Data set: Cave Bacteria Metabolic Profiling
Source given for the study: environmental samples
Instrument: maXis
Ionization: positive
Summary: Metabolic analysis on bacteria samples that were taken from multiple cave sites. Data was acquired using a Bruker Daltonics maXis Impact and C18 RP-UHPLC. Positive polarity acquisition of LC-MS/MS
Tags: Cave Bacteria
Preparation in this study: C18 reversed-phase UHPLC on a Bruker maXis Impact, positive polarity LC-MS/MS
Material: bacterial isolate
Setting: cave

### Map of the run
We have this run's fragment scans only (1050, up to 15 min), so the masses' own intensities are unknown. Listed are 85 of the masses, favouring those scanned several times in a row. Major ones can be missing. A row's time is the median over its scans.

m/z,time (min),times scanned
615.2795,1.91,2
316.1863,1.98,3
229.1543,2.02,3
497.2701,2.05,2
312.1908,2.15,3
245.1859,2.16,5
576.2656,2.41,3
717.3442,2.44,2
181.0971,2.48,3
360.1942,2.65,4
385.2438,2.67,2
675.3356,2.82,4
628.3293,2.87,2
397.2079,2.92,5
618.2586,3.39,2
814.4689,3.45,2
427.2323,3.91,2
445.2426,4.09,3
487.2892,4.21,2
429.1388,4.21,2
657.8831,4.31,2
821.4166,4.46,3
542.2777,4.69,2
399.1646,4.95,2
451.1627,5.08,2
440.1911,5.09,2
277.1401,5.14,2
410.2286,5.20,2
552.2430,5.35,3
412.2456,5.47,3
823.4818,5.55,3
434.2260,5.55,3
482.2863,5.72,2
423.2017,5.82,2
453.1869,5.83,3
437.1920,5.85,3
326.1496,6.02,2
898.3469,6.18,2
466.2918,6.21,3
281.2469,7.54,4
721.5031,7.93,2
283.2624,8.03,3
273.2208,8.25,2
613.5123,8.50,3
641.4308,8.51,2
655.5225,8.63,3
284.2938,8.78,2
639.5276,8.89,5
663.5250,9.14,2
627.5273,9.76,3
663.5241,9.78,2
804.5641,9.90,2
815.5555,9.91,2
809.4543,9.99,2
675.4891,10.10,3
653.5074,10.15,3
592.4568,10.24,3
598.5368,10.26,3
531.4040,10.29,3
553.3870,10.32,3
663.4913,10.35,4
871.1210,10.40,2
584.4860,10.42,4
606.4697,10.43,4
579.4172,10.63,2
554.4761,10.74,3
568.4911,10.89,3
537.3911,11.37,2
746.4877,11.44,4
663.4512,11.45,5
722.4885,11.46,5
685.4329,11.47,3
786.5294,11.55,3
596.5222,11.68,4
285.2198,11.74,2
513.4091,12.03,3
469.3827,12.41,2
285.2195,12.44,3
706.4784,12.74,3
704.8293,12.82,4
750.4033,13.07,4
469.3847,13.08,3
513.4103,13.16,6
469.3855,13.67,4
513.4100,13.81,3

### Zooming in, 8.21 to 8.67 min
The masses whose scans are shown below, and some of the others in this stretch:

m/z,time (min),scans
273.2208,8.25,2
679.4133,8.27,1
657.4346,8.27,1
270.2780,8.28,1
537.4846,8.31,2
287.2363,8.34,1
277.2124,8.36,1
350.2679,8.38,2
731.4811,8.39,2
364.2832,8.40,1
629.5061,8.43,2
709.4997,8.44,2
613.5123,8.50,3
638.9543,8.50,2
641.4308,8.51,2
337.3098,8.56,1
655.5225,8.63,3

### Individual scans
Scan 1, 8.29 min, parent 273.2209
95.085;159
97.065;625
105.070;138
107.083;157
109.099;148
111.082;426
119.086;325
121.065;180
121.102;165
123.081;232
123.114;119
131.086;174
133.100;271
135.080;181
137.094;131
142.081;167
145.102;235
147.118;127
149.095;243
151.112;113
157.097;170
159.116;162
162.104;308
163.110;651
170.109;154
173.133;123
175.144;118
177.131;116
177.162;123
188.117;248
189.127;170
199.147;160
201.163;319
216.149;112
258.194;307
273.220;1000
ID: C19H29O+; most likely C19H28O as [M+H]+. No structure assigned. (p = 0.78).
Assigned peaks: 273.220: C19H29O+ precursor | 201.163: C15H21+ loss of C4H8O | 199.147: C15H19+ loss of C4H10O | 189.127: C13H17O+ loss of C6H12 | 173.133: C13H17+ | 163.110: C11H15O+ | 159.116: C12H15+ | 151.112: C10H15O+ | 149.095: C10H13O+ | 147.118: C11H15+ | 145.102: C11H13+ | 137.094: C9H13O+ | 135.080: C9H11O+ | 133.100: C10H13+ | 131.086: C10H11+ | 123.081: C8H11O+ | 121.102: C9H13+ | 121.065: C8H9O+ | 119.086: C9H11+ | 111.082: C7H11O+ | 109.099: C8H13+ | 105.070: C8H9+ | 97.065: C6H9O+ | 95.085: C7H11+

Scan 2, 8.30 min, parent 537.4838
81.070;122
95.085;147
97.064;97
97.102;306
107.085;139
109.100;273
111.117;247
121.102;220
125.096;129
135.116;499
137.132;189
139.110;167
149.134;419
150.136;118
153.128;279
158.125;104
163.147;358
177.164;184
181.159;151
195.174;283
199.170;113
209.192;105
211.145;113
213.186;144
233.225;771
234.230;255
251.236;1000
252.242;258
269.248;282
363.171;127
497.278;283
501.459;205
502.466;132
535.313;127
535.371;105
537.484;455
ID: The ion is C34H65O4+. (p = 1.00).
Assigned peaks: 537.484: C34H65O4+ precursor | 269.248: C17H33O2+ | 251.236: C17H31O+ | 233.225: C17H29+ | 213.186: C13H25O2+ | 209.192: C14H25O+ | 199.170: C12H23O2+ | 195.174: C13H23O+ | 181.159: C12H21O+ | 177.164: C13H21+ | 163.147: C12H19+ | 153.128: C10H17O+ | 149.134: C11H17+ | 139.110: C9H15O+ | 137.132: C10H17+ | 135.116: C10H15+ | 125.096: C8H13O+ | 121.102: C9H13+ | 111.117: C8H15+ | 109.100: C8H13+ | 107.085: C8H11+ | 97.102: C7H13+ | 97.064: C6H9O+ | 95.085: C7H11+ | 81.070: C6H9+

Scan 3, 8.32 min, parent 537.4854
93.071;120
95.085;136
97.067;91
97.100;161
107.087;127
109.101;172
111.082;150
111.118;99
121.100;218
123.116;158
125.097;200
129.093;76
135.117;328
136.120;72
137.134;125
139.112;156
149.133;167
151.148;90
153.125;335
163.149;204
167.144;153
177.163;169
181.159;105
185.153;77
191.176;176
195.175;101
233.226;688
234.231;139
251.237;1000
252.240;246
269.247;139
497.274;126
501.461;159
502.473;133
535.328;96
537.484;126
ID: The ion is C34H65O4+. (p = 1.00).
Assigned peaks: 537.484: C34H65O4+ precursor | 501.461: C34H61O2+ loss of 2 H2O | 269.247: C17H33O2+ | 251.237: C17H31O+ | 233.226: C17H29+ | 195.175: C13H23O+ | 185.153: C11H21O2+ | 181.159: C12H21O+ | 177.163: C13H21+ | 167.144: C11H19O+ | 163.149: C12H19+ | 151.148: C11H19+ | 149.133: C11H17+ | 139.112: C9H15O+ | 137.134: C10H17+ | 135.117: C10H15+ | 129.093: C7H13O2+ | 125.097: C8H13O+ | 123.116: C9H15+ | 121.100: C9H13+ | 111.118: C8H15+ | 111.082: C7H11O+ | 109.101: C8H13+ | 107.087: C8H11+ | 97.100: C7H13+ | 95.085: C7H11+ | 93.071: C7H9+

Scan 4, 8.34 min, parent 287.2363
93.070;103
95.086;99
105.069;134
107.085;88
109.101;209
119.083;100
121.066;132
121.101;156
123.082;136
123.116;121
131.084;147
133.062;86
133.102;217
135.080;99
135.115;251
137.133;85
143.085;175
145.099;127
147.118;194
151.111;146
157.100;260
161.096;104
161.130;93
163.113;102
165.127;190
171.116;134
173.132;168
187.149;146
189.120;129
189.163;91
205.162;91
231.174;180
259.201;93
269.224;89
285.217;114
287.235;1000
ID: The ion is C20H31O+. (p = 0.99).
Assigned peaks: 287.235: C20H31O+ precursor | 269.224: C20H29+ loss of H2O | 231.174: C16H23O+ loss of C4H8 | 189.163: C14H21+ loss of C6H10O | 187.149: C14H19+ | 173.132: C13H17+ | 171.116: C13H15+ | 165.127: C11H17O+ | 163.113: C11H15O+ | 161.096: C11H13O+ | 157.100: C12H13+ | 151.111: C10H15O+ | 147.118: C11H15+ | 143.085: C11H11+ | 137.133: C10H17+ | 135.115: C10H15+ | 135.080: C9H11O+ | 133.102: C10H13+ | 131.084: C10H11+ | 123.116: C9H15+ | 123.082: C8H11O+ | 121.101: C9H13+ | 121.066: C8H9O+ | 109.101: C8H13+ | 107.085: C8H11+ | 105.069: C8H9+ | 95.086: C7H11+ | 93.070: C7H9+

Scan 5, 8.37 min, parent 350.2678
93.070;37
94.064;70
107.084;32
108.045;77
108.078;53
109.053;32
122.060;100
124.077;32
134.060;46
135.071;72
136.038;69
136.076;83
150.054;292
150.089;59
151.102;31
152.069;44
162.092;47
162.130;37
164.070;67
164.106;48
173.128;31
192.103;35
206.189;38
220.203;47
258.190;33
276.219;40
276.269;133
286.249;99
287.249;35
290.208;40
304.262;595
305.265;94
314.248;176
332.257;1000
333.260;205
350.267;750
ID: C21H36NO3+; most likely C21H35NO3 as [M+H]+. No structure assigned. (p = 0.92).
Chance of each structure for C21H35NO3 [M+H]+: O=Cc1ccc(CCCCCCCCCCCCCCCC(=O)O)[nH]1 (in silico), p=0.11 | not listed, p=0.89
Assigned peaks: 350.267: C21H36NO3+ precursor | 332.257: C21H34NO2+ loss of H2O | 314.248: C21H32NO+ loss of 2 H2O | 304.262: C20H34NO+ loss of CH2O2 | 276.269: C19H34N+ loss of C2H2O3 | 164.106: C10H14NO+ | 164.070: C9H10NO2+ | 162.092: C10H12NO+ | 152.069: C8H10NO2+ | 150.054: C8H8NO2+ | 136.076: C8H10NO+ | 136.038: C7H6NO2+ | 134.060: C8H8NO+ | 122.060: C7H8NO+ | 108.045: C6H6NO+ | 94.064: C6H8N+

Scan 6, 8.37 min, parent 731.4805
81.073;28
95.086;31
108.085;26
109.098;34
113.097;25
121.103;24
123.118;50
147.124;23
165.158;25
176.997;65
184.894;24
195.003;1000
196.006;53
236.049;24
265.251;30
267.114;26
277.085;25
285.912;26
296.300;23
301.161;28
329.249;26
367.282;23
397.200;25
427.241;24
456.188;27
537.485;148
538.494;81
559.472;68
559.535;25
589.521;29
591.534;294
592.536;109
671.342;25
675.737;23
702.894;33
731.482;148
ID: Ion formula probably C37H73NaO10P+. (p = 0.63).
Assigned peaks: 731.482: C37H73NaO10P+ precursor | 591.534: C36H72NaO4+ | 195.003: C3H9NaO6P+ | 123.118: C9H15+

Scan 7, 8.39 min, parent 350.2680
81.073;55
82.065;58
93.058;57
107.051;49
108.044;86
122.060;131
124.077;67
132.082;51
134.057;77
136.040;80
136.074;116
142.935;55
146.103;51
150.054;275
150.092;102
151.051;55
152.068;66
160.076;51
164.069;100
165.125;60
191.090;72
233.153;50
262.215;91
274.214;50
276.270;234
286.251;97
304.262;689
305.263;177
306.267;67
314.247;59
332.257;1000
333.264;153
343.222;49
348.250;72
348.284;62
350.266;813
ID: C21H36NO3+; most likely C21H35NO3 as [M+H]+. No structure assigned. (p = 0.92).
Chance of each structure for C21H35NO3 [M+H]+: CCCCCCCCCCCCCCNc1cc(C(=O)O)ccc1O, p=0.13 | CCCCCCCCCCCCCCNc1ccc(O)c(C(=O)O)c1 (in silico), p=0.05 | O=Cc1ccc(CCCCCCCCCCCCCCCC(=O)O)[nH]1 (in silico), p=0.04 | not listed, p=0.78
Assigned peaks: 350.266: C21H36NO3+ precursor | 332.257: C21H34NO2+ loss of H2O | 314.247: C21H32NO+ loss of 2 H2O | 304.262: C20H34NO+ loss of CH2O2 | 276.270: C19H34N+ loss of C2H2O3 | 274.214: C18H28NO+ loss of C3H8O2 | 262.215: C17H28NO+ loss of C4H8O2 | 233.153: C15H21O2+ | 164.069: C9H10NO2+ | 160.076: C10H10NO+ | 150.092: C9H12NO+ | 150.054: C8H8NO2+ | 136.074: C8H10NO+ | 136.040: C7H6NO2+ | 132.082: C9H10N+ | 124.077: C7H10NO+ | 122.060: C7H8NO+ | 108.044: C6H6NO+ | 82.065: C5H8N+

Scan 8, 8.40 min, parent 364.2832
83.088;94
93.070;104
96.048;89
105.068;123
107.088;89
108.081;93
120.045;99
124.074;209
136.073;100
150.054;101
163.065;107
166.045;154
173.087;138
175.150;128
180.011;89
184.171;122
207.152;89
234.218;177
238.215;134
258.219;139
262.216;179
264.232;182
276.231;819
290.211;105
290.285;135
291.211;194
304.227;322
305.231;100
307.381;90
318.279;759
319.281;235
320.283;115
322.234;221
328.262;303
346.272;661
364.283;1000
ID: Ion C22H38NO3+; neutral C22H37NO3, RDBE 5; structure open.
Assigned peaks: 364.283: C22H38NO3+ precursor | 346.272: C22H36NO2+ loss of H2O | 328.262: C22H34NO+ loss of 2 H2O | 318.279: C21H36NO+ loss of CH2O2 | 304.227: C19H30NO2+ loss of C3H8O | 290.285: C20H36N+ loss of C2H2O3 | 290.211: C18H28NO2+ loss of C4H10O | 276.231: C18H30NO+ loss of C4H8O2 | 264.232: C17H30NO+ | 262.216: C17H28NO+ | 238.215: C15H28NO+ | 184.171: C11H22NO+ | 175.150: C13H19+ | 150.054: C8H8NO2+ | 124.074: C7H10NO+ | 120.045: C7H6NO+ | 108.081: C7H10N+ | 93.070: C7H9+

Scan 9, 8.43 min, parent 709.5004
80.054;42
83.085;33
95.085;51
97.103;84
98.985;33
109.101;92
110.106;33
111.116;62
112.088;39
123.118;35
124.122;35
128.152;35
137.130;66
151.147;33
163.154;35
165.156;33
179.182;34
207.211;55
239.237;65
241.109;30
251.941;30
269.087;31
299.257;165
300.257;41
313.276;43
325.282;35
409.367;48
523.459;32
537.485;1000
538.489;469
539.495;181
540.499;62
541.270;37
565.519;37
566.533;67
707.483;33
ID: C37H74O10P+; most likely C37H73O10P as [M+H]+. No structure assigned. (p = 0.93). Likely class: Glycerophospholipids.
Assigned peaks: 409.367: C26H49O3+ | 313.276: C19H37O3+ | 299.257: C18H35O3+ | 239.237: C16H31O+ | 207.211: C15H27+ | 111.116: C8H15+ | 109.101: C8H13+ | 97.103: C7H13+ | 95.085: C7H11+

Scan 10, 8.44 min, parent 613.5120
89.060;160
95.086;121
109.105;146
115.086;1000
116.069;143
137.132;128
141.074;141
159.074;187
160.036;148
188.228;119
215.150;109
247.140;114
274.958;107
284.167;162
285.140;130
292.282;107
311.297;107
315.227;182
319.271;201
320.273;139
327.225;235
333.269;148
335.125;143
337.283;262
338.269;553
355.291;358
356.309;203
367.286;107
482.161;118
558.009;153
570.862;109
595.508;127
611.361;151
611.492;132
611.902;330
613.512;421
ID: C35H69N2O6+; most likely C35H68N2O6 as [M+H]+. No structure assigned. (p = 0.92). Likely class: Carboxylic acids and derivatives. A better scan would help confirm this.
Chance of each structure for C35H68N2O6 [M+H]+: CC(C)CCCCCCCCCC(O)CC(=O)OC(CCCCCCCCCC(C)C)CC(=O)NC(CCCN)C(=O)O (in silico), p=0.12 | not listed, p=0.88
Assigned peaks: 613.512: C35H69N2O6+ precursor | 595.508: C35H67N2O5+ loss of H2O | 367.286: C22H39O4+ | 338.269: C20H36NO3+ | 337.283: C20H37N2O2+ | 327.225: C17H31N2O4+ | 315.227: C16H31N2O4+ | 311.297: C20H39O2+ | 284.167: C18H22NO2+ | 137.132: C10H17+ | 116.069: C5H10NO2+ | 115.086: C5H11N2O+ | 95.086: C7H11+

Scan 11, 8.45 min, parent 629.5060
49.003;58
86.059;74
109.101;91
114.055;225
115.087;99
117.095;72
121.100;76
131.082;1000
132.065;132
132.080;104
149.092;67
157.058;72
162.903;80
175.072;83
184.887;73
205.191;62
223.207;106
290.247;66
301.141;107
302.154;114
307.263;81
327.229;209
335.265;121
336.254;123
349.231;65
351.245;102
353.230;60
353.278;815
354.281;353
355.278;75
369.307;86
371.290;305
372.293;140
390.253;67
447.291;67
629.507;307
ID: C35H69N2O7+; most likely C35H68N2O7 as [M+H]+. No structure assigned. (p = 0.74).
Assigned peaks: 629.507: C35H69N2O7+ precursor | 390.253: C19H36NO7+ | 371.290: C20H39N2O4+ | 369.307: C21H41N2O3+ | 353.278: C20H37N2O3+ | 353.230: C15H33N2O7+ | 349.231: C16H33N2O6+ | 336.254: C20H34NO3+ | 290.247: C19H32NO+ | 223.207: C15H27O+ | 205.191: C10H25N2O2+ | 175.072: C6H11N2O4+ | 149.092: C5H13N2O3+ | 132.080: C9H10N+ | 132.065: C5H10NO3+ | 131.082: C5H11N2O2+ | 121.100: C9H13+ | 115.087: C5H11N2O+ | 114.055: C5H8NO2+ | 109.101: C8H13+ | 86.059: C4H8NO+

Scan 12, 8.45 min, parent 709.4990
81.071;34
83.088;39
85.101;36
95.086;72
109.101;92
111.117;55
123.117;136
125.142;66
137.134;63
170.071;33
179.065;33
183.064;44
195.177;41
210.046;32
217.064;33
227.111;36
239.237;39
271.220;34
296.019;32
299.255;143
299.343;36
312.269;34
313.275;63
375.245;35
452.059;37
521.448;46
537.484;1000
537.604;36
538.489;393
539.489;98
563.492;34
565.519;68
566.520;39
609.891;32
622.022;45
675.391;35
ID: C37H74O10P+; most likely C37H73O10P as [M+H]+. No structure assigned. (p = 0.91). Likely class: Glycerophospholipids.
Assigned peaks: 565.519: C36H69O4+ | 313.275: C19H37O3+ | 299.255: C18H35O3+ | 183.064: C9H11O4+ | 137.134: C10H17+ | 123.117: C9H15+ | 111.117: C8H15+ | 109.101: C8H13+ | 95.086: C7H11+

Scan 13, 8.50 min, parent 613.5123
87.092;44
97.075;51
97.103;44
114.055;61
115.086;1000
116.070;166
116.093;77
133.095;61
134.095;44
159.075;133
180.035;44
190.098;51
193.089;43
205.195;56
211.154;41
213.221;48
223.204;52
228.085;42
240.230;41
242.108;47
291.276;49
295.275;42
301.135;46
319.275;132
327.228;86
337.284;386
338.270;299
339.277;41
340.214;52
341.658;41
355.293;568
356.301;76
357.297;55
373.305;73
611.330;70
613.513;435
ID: C35H69N2O6+; most likely C35H68N2O6 as [M+H]+. No structure assigned. (p = 0.93). Likely class: Carboxylic acids and derivatives.
Chance of each structure for C35H68N2O6 [M+H]+: CC(C)CCCCCCCCCC(O)CC(=O)OC(CCCCCCCCCC(C)C)CC(=O)NC(CCCN)C(=O)O (in silico), p=0.14 | not listed, p=0.86
Assigned peaks: 613.513: C35H69N2O6+ precursor | 373.305: C20H41N2O4+ | 355.293: C20H39N2O3+ | 338.270: C20H36NO3+ | 337.284: C20H37N2O2+ | 319.275: C20H35N2O+ | 295.275: C18H35N2O+ | 240.230: C15H30NO+ | 228.085: C10H14NO5+ | 223.204: C15H27O+ | 213.221: C14H29O+ | 205.195: C15H25+ | 159.075: C6H11N2O3+ | 134.095: C9H12N+ | 133.095: C5H13N2O2+ | 116.070: C5H10NO2+ | 115.086: C5H11N2O+ | 114.055: C5H8NO2+ | 97.103: C7H13+ | 97.075: C5H9N2+ | 87.092: C4H11N2+

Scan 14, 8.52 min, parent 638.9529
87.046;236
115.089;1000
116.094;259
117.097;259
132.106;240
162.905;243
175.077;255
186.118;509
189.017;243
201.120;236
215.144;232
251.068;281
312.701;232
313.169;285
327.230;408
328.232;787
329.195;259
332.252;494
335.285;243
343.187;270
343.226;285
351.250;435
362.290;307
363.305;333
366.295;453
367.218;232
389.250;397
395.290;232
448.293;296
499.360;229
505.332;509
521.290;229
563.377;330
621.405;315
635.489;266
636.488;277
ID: Fragments with one fitting formula: 87.046 C4H7O2+.

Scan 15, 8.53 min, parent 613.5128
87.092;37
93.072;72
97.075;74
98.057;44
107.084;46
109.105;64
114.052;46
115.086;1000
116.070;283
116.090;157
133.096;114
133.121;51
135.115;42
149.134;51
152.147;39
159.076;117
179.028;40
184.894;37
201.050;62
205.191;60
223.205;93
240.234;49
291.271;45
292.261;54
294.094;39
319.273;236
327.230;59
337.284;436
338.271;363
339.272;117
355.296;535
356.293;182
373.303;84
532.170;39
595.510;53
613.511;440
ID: C35H69N2O6+; most likely C35H68N2O6 as [M+H]+. No structure assigned. (p = 0.93). Likely class: Carboxylic acids and derivatives.
Chance of each structure for C35H68N2O6 [M+H]+: CC(C)CCCCCCCCCC(O)CC(=O)OC(CCCCCCCCCC(C)C)CC(=O)NC(CCCN)C(=O)O (in silico), p=0.14 | not listed, p=0.86
Assigned peaks: 613.511: C35H69N2O6+ precursor | 595.510: C35H67N2O5+ loss of H2O | 373.303: C20H41N2O4+ | 355.296: C20H39N2O3+ | 338.271: C20H36NO3+ | 337.284: C20H37N2O2+ | 319.273: C20H35N2O+ | 292.261: C19H34NO+ | 291.271: C20H35O+ | 240.234: C15H30NO+ | 223.205: C15H27O+ | 205.191: C10H25N2O2+ | 201.050: C7H9N2O5+ | 179.028: C4H7N2O6+ | 159.076: C6H11N2O3+ | 149.134: C11H17+ | 135.115: C10H15+ | 133.121: C7H17O2+ | 133.096: C5H13N2O2+ | 116.070: C5H10NO2+ | 115.086: C5H11N2O+ | 107.084: C8H11+ | 97.075: C5H9N2+ | 93.072: C7H9+

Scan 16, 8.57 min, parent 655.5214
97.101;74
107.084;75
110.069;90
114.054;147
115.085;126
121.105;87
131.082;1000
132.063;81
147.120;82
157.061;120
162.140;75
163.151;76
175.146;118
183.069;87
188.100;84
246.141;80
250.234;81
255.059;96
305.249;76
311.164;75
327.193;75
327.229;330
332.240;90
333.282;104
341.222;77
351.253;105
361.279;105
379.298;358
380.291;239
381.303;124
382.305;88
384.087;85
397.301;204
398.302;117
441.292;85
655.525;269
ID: C37H71N2O7+; most likely C37H70N2O7 as [M+H]+. No structure assigned. A better scan would help confirm this. (p = 0.85).
Assigned peaks: 655.525: C37H71N2O7+ precursor | 441.292: C23H41N2O6+ | 381.303: C23H41O4+ | 379.298: C22H39N2O3+ | 341.222: C21H29N2O2+ | 333.282: C22H37O2+ | 305.249: C20H33O2+ | 175.146: C8H19N2O2+ | 157.061: C6H9N2O3+ | 131.082: C5H11N2O2+ | 114.054: C5H8NO2+ | 107.084: C8H11+ | 97.101: C7H13+

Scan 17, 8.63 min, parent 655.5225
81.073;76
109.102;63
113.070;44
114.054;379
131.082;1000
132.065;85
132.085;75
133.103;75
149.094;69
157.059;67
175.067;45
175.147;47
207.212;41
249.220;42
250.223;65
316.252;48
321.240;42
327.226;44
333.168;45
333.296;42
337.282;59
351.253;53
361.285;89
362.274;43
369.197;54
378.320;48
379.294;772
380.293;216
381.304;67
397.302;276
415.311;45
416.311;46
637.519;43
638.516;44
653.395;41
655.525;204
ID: C37H71N2O7+; most likely C37H70N2O7 as [M+H]+. No structure assigned. (p = 0.91).
Assigned peaks: 655.525: C37H71N2O7+ precursor | 637.519: C37H69N2O6+ loss of H2O | 415.311: C23H43O6+ | 381.304: C23H41O4+ | 379.294: C22H39N2O3+ | 378.320: C20H44NO5+ | 337.282: C20H37N2O2+ | 327.226: C17H31N2O4+ | 207.212: C15H27+ | 175.147: C13H19+ | 149.094: C10H13O+ | 132.065: C5H10NO3+ | 131.082: C5H11N2O2+ | 114.054: C5H8NO2+ | 113.070: C5H9N2O+ | 109.102: C8H13+

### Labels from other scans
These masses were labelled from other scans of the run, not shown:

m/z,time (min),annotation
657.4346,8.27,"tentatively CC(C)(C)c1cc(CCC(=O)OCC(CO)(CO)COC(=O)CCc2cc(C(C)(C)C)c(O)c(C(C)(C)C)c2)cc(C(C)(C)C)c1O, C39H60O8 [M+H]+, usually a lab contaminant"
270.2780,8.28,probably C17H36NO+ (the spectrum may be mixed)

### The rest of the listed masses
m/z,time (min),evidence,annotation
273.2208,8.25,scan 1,probably C19H28O [M+H]+
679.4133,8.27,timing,"probably [M+Na]+ of the molecule that gives 657.4346 (C39H60O8), usually a lab contaminant"
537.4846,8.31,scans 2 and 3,C34H65O4+
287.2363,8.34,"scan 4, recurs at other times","C20H31O+ (perhaps background, or a peak's tail)"
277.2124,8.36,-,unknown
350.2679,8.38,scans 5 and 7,probably C21H35NO3 [M+H]+
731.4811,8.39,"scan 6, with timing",probably [M+Na]+ of the molecule that gives 709.4997 (C37H73O10P)
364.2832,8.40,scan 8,C22H38NO3+
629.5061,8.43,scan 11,probably C35H68N2O7 [M+H]+
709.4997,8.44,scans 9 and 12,probably C37H73O10P [M+H]+
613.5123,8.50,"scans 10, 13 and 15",probably C35H68N2O6 [M+H]+
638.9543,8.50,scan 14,unknown
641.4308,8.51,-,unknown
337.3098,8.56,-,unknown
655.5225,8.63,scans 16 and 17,probably C37H70N2O7 [M+H]+

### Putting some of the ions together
- At 8.27 min, 2 masses probably come from one molecule, tentatively CC(C)(C)c1cc(CCC(=O)OCC(CO)(CO)COC(=O)CCc2cc(C(C)(C)C)c(O)c(C(C)(C)C)c2)cc(C(C)(C)C)c1O (C39H60O8), usually a lab contaminant: 657.4346 [M+H]+ and 679.4133 [M+Na]+.
- At 8.44 min, 2 masses probably come from one molecule, C37H73O10P: 709.4997 [M+H]+ and 731.4811 [M+Na]+.